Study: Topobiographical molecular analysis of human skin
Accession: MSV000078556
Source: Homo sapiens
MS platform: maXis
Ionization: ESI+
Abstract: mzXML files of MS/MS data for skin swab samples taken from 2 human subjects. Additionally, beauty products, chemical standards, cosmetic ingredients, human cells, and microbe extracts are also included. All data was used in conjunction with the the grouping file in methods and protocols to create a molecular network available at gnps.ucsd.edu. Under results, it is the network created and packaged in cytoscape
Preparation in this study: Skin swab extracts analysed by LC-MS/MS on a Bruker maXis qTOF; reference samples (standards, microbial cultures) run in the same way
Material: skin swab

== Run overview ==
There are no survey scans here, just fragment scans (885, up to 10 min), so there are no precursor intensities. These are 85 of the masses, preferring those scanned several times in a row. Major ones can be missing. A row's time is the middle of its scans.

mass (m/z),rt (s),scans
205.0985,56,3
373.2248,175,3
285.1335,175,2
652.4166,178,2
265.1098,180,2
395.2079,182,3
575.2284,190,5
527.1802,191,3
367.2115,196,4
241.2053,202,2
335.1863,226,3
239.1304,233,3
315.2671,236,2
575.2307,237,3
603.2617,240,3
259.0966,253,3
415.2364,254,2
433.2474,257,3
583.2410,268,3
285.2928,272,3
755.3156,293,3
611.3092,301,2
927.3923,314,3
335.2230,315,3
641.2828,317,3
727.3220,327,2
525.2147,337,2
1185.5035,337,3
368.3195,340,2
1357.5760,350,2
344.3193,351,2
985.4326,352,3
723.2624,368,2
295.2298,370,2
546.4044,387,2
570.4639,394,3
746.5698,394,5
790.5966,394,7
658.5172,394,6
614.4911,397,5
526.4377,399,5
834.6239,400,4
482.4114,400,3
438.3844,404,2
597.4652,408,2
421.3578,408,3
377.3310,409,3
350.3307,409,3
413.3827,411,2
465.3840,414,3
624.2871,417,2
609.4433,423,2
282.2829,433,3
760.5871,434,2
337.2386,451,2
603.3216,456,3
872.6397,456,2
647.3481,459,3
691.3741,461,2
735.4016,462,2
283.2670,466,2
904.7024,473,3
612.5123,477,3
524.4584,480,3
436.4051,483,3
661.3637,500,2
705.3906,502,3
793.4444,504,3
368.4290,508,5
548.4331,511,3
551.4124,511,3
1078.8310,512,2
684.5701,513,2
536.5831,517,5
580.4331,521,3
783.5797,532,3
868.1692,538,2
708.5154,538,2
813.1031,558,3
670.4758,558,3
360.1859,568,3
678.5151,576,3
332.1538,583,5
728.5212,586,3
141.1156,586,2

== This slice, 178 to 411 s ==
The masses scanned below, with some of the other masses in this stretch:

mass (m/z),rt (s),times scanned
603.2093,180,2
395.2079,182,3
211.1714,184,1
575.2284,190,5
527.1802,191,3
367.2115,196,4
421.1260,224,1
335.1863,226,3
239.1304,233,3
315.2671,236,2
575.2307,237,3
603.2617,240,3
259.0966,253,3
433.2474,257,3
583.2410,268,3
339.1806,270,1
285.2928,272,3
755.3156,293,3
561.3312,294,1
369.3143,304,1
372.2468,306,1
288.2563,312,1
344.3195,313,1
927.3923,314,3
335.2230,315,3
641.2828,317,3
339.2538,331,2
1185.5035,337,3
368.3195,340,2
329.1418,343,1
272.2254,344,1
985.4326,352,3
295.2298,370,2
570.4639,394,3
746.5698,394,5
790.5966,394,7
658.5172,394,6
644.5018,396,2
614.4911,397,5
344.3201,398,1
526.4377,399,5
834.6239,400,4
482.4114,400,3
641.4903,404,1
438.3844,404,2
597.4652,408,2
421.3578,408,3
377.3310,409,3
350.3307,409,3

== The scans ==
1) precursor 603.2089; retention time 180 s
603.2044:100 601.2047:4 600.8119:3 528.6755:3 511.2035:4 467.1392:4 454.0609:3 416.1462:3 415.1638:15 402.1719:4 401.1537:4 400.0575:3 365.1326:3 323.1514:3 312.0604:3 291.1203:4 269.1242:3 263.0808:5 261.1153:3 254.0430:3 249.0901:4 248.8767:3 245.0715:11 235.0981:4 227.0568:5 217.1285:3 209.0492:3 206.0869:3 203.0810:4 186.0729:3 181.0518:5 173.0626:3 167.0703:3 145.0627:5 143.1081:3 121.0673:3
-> Best ion formula, uncertain: C28H36NaO13+. This scan alone may not settle the call.

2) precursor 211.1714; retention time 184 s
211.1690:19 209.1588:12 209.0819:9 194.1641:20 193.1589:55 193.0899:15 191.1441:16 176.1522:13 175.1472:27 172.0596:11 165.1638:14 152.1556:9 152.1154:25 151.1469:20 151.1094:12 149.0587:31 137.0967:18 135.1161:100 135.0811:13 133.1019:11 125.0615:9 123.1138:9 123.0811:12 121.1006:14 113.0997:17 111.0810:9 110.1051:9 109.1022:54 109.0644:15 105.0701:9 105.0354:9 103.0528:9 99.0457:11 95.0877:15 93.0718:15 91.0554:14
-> Best ion formula, uncertain: C13H23O2+. (p = 0.80).
Peak assignments: 91.0554 = C7H7+; 103.0528 = C8H7+; 105.0701 = C8H9+; 109.0644 = C7H9O+; 109.1022 = C8H13+; 111.0810 = C7H11O+; 121.1006 = C9H13+ (loss of C4H10O2); 123.0811 = C8H11O+ (loss of C5H12O); 133.1019 = C10H13+; 135.1161 = C10H15+ (loss of C3H8O2); 137.0967 = C9H13O+ (loss of C4H10O); 151.1094 = C10H15O+ (loss of C3H8O); 151.1469 = C11H19+ (loss of C2H4O2); 165.1638 = C12H21+ (loss of CH2O2); 175.1472 = C13H19+ (loss of 2 H2O); 193.1589 = C13H21O+ (loss of H2O); 211.1690 = C13H23O2+ (precursor)

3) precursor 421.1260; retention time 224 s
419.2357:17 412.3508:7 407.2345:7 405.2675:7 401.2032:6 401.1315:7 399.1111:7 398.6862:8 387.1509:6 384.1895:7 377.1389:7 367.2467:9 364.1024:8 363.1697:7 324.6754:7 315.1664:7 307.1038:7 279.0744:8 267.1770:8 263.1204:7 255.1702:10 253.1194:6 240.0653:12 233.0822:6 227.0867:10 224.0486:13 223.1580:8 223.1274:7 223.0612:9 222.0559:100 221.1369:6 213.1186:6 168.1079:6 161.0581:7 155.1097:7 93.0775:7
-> Best ion formula, uncertain: C18H26N2NaO4S2+. This scan alone may not settle the call. (p = 0.60).
Peak assignments: 213.1186 = C8H18N2NaO3+; 279.0744 = C11H16N2NaO3S+

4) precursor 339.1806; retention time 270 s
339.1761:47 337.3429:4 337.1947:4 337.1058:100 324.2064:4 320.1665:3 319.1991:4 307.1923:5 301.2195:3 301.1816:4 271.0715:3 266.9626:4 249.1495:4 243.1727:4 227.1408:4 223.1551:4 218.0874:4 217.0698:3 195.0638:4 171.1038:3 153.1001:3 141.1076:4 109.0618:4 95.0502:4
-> Best ion formula, uncertain: C16H28NaO6+. Another ion of the same compound would help confirm this. Some main peaks are unassigned, so the spectrum may be mixed.

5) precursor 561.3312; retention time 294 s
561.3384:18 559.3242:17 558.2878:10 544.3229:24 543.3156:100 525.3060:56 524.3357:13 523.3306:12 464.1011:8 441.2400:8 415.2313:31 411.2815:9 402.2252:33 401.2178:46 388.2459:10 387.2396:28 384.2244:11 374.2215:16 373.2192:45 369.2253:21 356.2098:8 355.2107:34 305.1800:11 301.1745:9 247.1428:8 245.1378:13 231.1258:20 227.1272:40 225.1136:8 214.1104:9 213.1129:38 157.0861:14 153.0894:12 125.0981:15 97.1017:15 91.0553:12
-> Best ion formula, uncertain: C28H49O11+.
Peak assignments: 91.0553 = C7H7+; 97.1017 = C7H13+; 153.0894 = C9H13O2+; 157.0861 = C8H13O3+; 213.1129 = C11H17O4+; 225.1136 = C12H17O4+; 227.1272 = C12H19O4+; 245.1378 = C12H21O5+; 301.1745 = C19H25O3+; 355.2107 = C19H31O6+; 369.2253 = C20H33O6+; 373.2192 = C19H33O7+; 387.2396 = C20H35O7+; 401.2178 = C20H33O8+; 415.2313 = C21H35O8+; 525.3060 = C28H45O9+ (loss of 2 H2O); 543.3156 = C28H47O10+ (loss of H2O)

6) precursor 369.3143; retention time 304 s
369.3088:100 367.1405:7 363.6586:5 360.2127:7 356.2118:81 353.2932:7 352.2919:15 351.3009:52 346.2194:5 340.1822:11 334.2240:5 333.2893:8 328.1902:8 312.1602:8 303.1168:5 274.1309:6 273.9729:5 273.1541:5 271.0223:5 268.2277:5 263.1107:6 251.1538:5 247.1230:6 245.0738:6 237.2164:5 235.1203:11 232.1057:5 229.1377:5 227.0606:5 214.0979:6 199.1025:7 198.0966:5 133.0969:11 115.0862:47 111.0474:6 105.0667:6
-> Best ion formula, uncertain: C21H41N2O3+. This scan alone may not settle the call.

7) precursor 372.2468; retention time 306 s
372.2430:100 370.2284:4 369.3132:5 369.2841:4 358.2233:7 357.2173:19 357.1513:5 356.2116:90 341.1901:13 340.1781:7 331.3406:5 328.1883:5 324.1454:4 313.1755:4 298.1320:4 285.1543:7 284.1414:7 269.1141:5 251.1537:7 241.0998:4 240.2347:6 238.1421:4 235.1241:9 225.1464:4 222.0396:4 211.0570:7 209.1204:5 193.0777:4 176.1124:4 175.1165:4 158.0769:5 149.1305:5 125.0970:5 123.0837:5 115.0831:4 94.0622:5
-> Best ion formula, uncertain: C25H30N3+. (p = 0.89).
Peak assignments: 149.1305 = C11H17+; 235.1241 = C16H15N2+; 241.0998 = C19H13+; 251.1537 = C17H19N2+; 284.1414 = C21H18N+ (loss of C4H12N2); 356.2116 = C24H26N3+ (loss of CH4); 372.2430 = C25H30N3+ (precursor)

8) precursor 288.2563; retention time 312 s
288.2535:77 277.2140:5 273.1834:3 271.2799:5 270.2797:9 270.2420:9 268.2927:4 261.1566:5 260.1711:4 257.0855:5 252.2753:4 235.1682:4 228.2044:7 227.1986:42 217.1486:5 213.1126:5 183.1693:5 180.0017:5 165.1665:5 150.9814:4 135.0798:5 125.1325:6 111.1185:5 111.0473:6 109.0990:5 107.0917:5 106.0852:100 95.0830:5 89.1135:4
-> [M+H]+ of C16H33NO3; a weak lead is Lauryl diethanolamide, CCCCCCCCCCCC(=O)N(CCO)CCO or something close to it. (p = 0.56).
Peak assignments: 106.0852 = C4H12NO2+; 109.0990 = C8H13+; 125.1325 = C9H17+; 135.0798 = C9H11O+; 227.1986 = C14H27O2+ (loss of C2H7NO); 270.2420 = C16H32NO2+ (loss of H2O); 288.2535 = C16H34NO3+ (precursor)
Possible structures for C16H33NO3 [M+H]+ (probability): 0.35 Lauryl diethanolamide, CCCCCCCCCCCC(=O)N(CCO)CCO; 0.65 other

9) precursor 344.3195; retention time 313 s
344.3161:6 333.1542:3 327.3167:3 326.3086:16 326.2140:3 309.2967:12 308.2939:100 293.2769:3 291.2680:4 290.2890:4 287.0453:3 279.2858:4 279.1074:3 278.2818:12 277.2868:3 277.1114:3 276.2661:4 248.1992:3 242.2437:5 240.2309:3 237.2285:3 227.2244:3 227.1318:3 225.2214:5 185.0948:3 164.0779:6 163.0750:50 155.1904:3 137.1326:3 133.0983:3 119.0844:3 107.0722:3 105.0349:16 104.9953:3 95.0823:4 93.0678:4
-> Likely formula C20H41NO3 ([M+H]+, ion C20H42NO3+). (p = 0.95).
Peak assignments: 225.2214 = C15H29O+; 242.2437 = C15H32NO+; 276.2661 = C19H34N+; 278.2818 = C19H36N+; 291.2680 = C20H35O+ (loss of 2 H2O + NH3); 308.2939 = C20H38NO+ (loss of 2 H2O); 344.3161 = C20H42NO3+ (precursor)

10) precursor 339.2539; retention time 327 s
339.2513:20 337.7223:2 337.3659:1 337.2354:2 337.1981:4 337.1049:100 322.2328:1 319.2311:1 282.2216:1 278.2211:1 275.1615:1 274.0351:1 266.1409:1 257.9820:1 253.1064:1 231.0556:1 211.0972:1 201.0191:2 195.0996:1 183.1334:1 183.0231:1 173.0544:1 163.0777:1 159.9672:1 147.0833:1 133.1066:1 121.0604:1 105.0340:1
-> Best ion formula, uncertain: C18H36NaO4+. Some main peaks are unassigned, so the spectrum may be mixed.

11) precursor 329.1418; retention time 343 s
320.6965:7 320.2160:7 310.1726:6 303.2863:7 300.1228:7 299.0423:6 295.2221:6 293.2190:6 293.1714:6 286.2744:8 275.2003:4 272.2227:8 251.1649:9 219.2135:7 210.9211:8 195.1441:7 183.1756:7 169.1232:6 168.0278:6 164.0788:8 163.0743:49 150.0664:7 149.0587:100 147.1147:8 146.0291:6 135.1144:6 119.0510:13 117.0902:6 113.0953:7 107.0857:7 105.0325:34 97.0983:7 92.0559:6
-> Best ion formula, uncertain: C19H21O5+. (p = 0.57).
Peak assignments: 105.0325 = C7H5O+; 107.0857 = C8H11+; 113.0953 = C7H13O+; 117.0902 = C6H13O2+; 135.1144 = C10H15+; 147.1147 = C11H15+; 149.0587 = C9H9O2+; 163.0743 = C10H11O2+

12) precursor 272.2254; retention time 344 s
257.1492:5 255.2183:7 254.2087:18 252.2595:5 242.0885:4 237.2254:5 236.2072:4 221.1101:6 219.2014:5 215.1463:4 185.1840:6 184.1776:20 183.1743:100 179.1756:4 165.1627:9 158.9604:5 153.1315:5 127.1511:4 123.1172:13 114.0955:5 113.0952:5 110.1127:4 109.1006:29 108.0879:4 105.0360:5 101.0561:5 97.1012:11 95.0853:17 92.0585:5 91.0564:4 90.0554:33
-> Likely formula C15H29NO3 ([M+H]+, ion C15H30NO3+). (p = 0.93). Class: Carboxylic acids and derivatives.
Peak assignments: 90.0554 = C3H8NO2+; 95.0853 = C7H11+; 97.1012 = C7H13+; 109.1006 = C8H13+; 113.0952 = C7H13O+; 123.1172 = C9H15+; 165.1627 = C12H21+; 183.1743 = C12H23O+ (loss of C3H7NO2); 254.2087 = C15H28NO2+ (loss of H2O)

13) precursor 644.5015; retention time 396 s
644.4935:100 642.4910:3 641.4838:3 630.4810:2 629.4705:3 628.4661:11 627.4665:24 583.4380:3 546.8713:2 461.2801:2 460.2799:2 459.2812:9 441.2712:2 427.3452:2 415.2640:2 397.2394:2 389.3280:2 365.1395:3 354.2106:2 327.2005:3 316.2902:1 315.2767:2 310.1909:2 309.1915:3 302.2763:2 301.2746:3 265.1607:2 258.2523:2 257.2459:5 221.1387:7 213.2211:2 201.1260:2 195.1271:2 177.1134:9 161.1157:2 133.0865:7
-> Ion formula C32H70NO11+; adduct and structure open. (p = 1.00). Class: Organooxygen compounds.
Peak assignments: 133.0865 = C6H13O3+; 161.1157 = C8H17O3+; 201.1260 = C14H17O+; 213.2211 = C14H29O+; 221.1387 = C10H21O5+; 257.2459 = C16H33O2+; 265.1607 = C12H25O6+; 327.2005 = C14H31O8+; 354.2106 = C15H32NO8+; 459.2812 = C20H43O11+; 583.4380 = C30H63O10+ (loss of C2H7NO); 627.4665 = C32H67O11+ (loss of NH3); 628.4661 = C31H66NO11+ (loss of CH4)

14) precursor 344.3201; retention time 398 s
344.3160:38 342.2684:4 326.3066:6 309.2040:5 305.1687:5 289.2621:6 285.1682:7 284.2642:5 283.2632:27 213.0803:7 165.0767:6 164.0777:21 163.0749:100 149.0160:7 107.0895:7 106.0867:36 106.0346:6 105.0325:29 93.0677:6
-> Best ion formula, uncertain: C20H42NO3+.

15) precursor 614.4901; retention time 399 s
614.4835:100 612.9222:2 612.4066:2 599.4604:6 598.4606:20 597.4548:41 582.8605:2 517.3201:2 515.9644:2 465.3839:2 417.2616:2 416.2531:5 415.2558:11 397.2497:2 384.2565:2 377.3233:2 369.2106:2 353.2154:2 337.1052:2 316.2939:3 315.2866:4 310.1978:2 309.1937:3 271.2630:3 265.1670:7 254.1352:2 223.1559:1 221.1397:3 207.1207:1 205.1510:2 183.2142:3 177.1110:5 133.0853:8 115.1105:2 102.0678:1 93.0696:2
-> Likely formula C31H64O10 ([M+NH4]+, ion C31H68NO10+). (p = 0.94). Class: Organooxygen compounds.
Peak assignments: 133.0853 = C6H13O3+; 177.1110 = C8H17O4+; 271.2630 = C17H35O2+; 315.2866 = C19H39O3+; 377.3233 = C21H45O5+; 384.2565 = C17H38NO8+; 415.2558 = C18H39O10+; 597.4548 = C31H65O10+ (loss of NH3); 614.4835 = C31H68NO10+ (precursor)

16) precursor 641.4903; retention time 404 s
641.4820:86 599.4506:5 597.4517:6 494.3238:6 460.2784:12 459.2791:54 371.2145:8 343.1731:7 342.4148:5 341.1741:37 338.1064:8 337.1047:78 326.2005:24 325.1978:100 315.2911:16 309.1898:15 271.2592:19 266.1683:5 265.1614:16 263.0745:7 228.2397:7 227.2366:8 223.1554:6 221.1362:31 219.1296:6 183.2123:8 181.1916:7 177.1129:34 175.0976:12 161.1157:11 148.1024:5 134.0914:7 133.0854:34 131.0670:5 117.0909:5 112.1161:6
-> Likely formula C33H68O11 ([M+H]+, ion C33H69O11+). (p = 0.91). Class: Organooxygen compounds.
Peak assignments: 117.0909 = C6H13O2+; 133.0854 = C6H13O3+; 161.1157 = C8H17O3+; 175.0976 = C8H15O4+; 177.1129 = C8H17O4+; 221.1362 = C10H21O5+; 227.2366 = C15H31O+; 263.0745 = C10H15O8+; 265.1614 = C12H25O6+; 271.2592 = C17H35O2+; 309.1898 = C14H29O7+; 315.2911 = C19H39O3+; 325.1978 = C18H29O5+; 343.1731 = C17H27O7+; 459.2791 = C20H43O11+; 597.4517 = C31H65O10+ (loss of C2H4O); 641.4820 = C33H69O11+ (precursor)
Possible structures for C33H68O11 [M+H]+ (probability): 0.24 C13-Alcohol-10-ethoxylate, CCCCCCCCCCCCCOCCOCCOCCOCCOCCOCCOCCOCCOCCOCCO; 0.04 CC(C)CCCCCCCCCCOCCOCCOCCOCCOCCOCCOCCOCCOCCOCCO; 0.72 other

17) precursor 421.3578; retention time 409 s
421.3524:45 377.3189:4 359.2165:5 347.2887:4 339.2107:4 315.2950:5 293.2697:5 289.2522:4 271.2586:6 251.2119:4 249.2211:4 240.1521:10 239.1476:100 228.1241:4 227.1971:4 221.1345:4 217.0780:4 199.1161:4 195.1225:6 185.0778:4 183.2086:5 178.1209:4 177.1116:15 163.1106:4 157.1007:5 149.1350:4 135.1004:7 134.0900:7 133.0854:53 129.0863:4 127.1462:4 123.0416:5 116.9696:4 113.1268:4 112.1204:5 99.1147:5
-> Likely formula C23H48O6 ([M+H]+, ion C23H49O6+). (p = 0.92).
Peak assignments: 99.1147 = C7H15+; 123.0416 = C7H7O2+; 127.1462 = C9H19+; 135.1004 = C6H15O3+; 157.1007 = C12H13+; 183.2086 = C13H27+; 195.1225 = C8H19O5+; 227.1971 = C14H27O2+; 239.1476 = C10H23O6+; 271.2586 = C17H35O2+; 421.3524 = C23H49O6+ (precursor)
Possible structures for C23H48O6 [M+H]+ (probability): 0.15 2-[2-[2-[2-(2-tridecoxyethoxy)ethoxy]ethoxy]ethoxy]ethanol, CCCCCCCCCCCCCOCCOCCOCCOCCOCCO; 0.04 CC(C)CCCCCCCCCCOCCOCCOCCOCCOCCO; 0.81 other

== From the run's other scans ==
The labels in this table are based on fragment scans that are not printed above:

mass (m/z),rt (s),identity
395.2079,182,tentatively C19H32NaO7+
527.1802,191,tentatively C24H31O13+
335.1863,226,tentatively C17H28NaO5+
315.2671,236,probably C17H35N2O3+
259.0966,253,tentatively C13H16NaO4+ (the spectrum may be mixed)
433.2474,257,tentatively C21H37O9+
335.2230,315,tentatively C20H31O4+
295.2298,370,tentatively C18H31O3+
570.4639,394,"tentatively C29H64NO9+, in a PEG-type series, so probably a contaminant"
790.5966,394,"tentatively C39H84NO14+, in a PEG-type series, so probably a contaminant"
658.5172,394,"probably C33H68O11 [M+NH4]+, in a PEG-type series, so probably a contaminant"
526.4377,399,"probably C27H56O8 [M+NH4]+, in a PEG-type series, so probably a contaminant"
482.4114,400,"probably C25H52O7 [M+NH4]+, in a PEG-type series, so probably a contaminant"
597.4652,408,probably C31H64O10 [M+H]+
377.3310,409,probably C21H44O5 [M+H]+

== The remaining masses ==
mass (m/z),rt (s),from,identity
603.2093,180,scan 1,tentatively C28H36NaO13+
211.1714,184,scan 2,tentatively C13H23O2+
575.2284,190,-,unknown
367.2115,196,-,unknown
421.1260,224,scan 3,tentatively C18H26N2NaO4S2+
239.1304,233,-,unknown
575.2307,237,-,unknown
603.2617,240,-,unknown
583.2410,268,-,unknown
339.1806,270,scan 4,tentatively C16H28NaO6+ (the spectrum may be mixed)
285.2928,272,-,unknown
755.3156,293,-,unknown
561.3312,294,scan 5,tentatively C28H49O11+
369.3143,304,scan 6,tentatively C21H41N2O3+
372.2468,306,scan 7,tentatively C25H30N3+
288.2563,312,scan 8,"tentatively Lauryl diethanolamide or an isomer, C16H33NO3 [M+H]+, usually a lab contaminant"
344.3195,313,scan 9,probably C20H41NO3 [M+H]+
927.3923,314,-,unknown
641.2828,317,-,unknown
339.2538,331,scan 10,tentatively C18H36NaO4+ (the spectrum may be mixed)
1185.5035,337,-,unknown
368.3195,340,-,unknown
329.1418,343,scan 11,tentatively C19H21O5+
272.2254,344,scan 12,probably C15H29NO3 [M+H]+
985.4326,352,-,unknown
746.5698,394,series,"likely a PEG-type polymer or detergent, one of a series with steps of C2H4O"
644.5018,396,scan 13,C32H70NO11+
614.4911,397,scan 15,"probably C31H64O10 [M+NH4]+, in a PEG-type series, so probably a contaminant"
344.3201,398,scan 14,tentatively C20H42NO3+
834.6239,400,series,"likely a PEG-type polymer or detergent, one of a series with steps of C2H4O"
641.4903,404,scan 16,probably C33H68O11 [M+H]+
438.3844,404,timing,probably [M+NH4]+ of the molecule that gives 421.3578 (C23H48O6)
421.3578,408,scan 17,probably C23H48O6 [M+H]+
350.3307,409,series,"likely a PEG-type polymer or detergent, one of a series with steps of C2H4O"

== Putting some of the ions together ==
- At 408 s, 2 masses probably come from one molecule, C23H48O6: 421.3578 [M+H]+ and 438.3844 [M+NH4]+.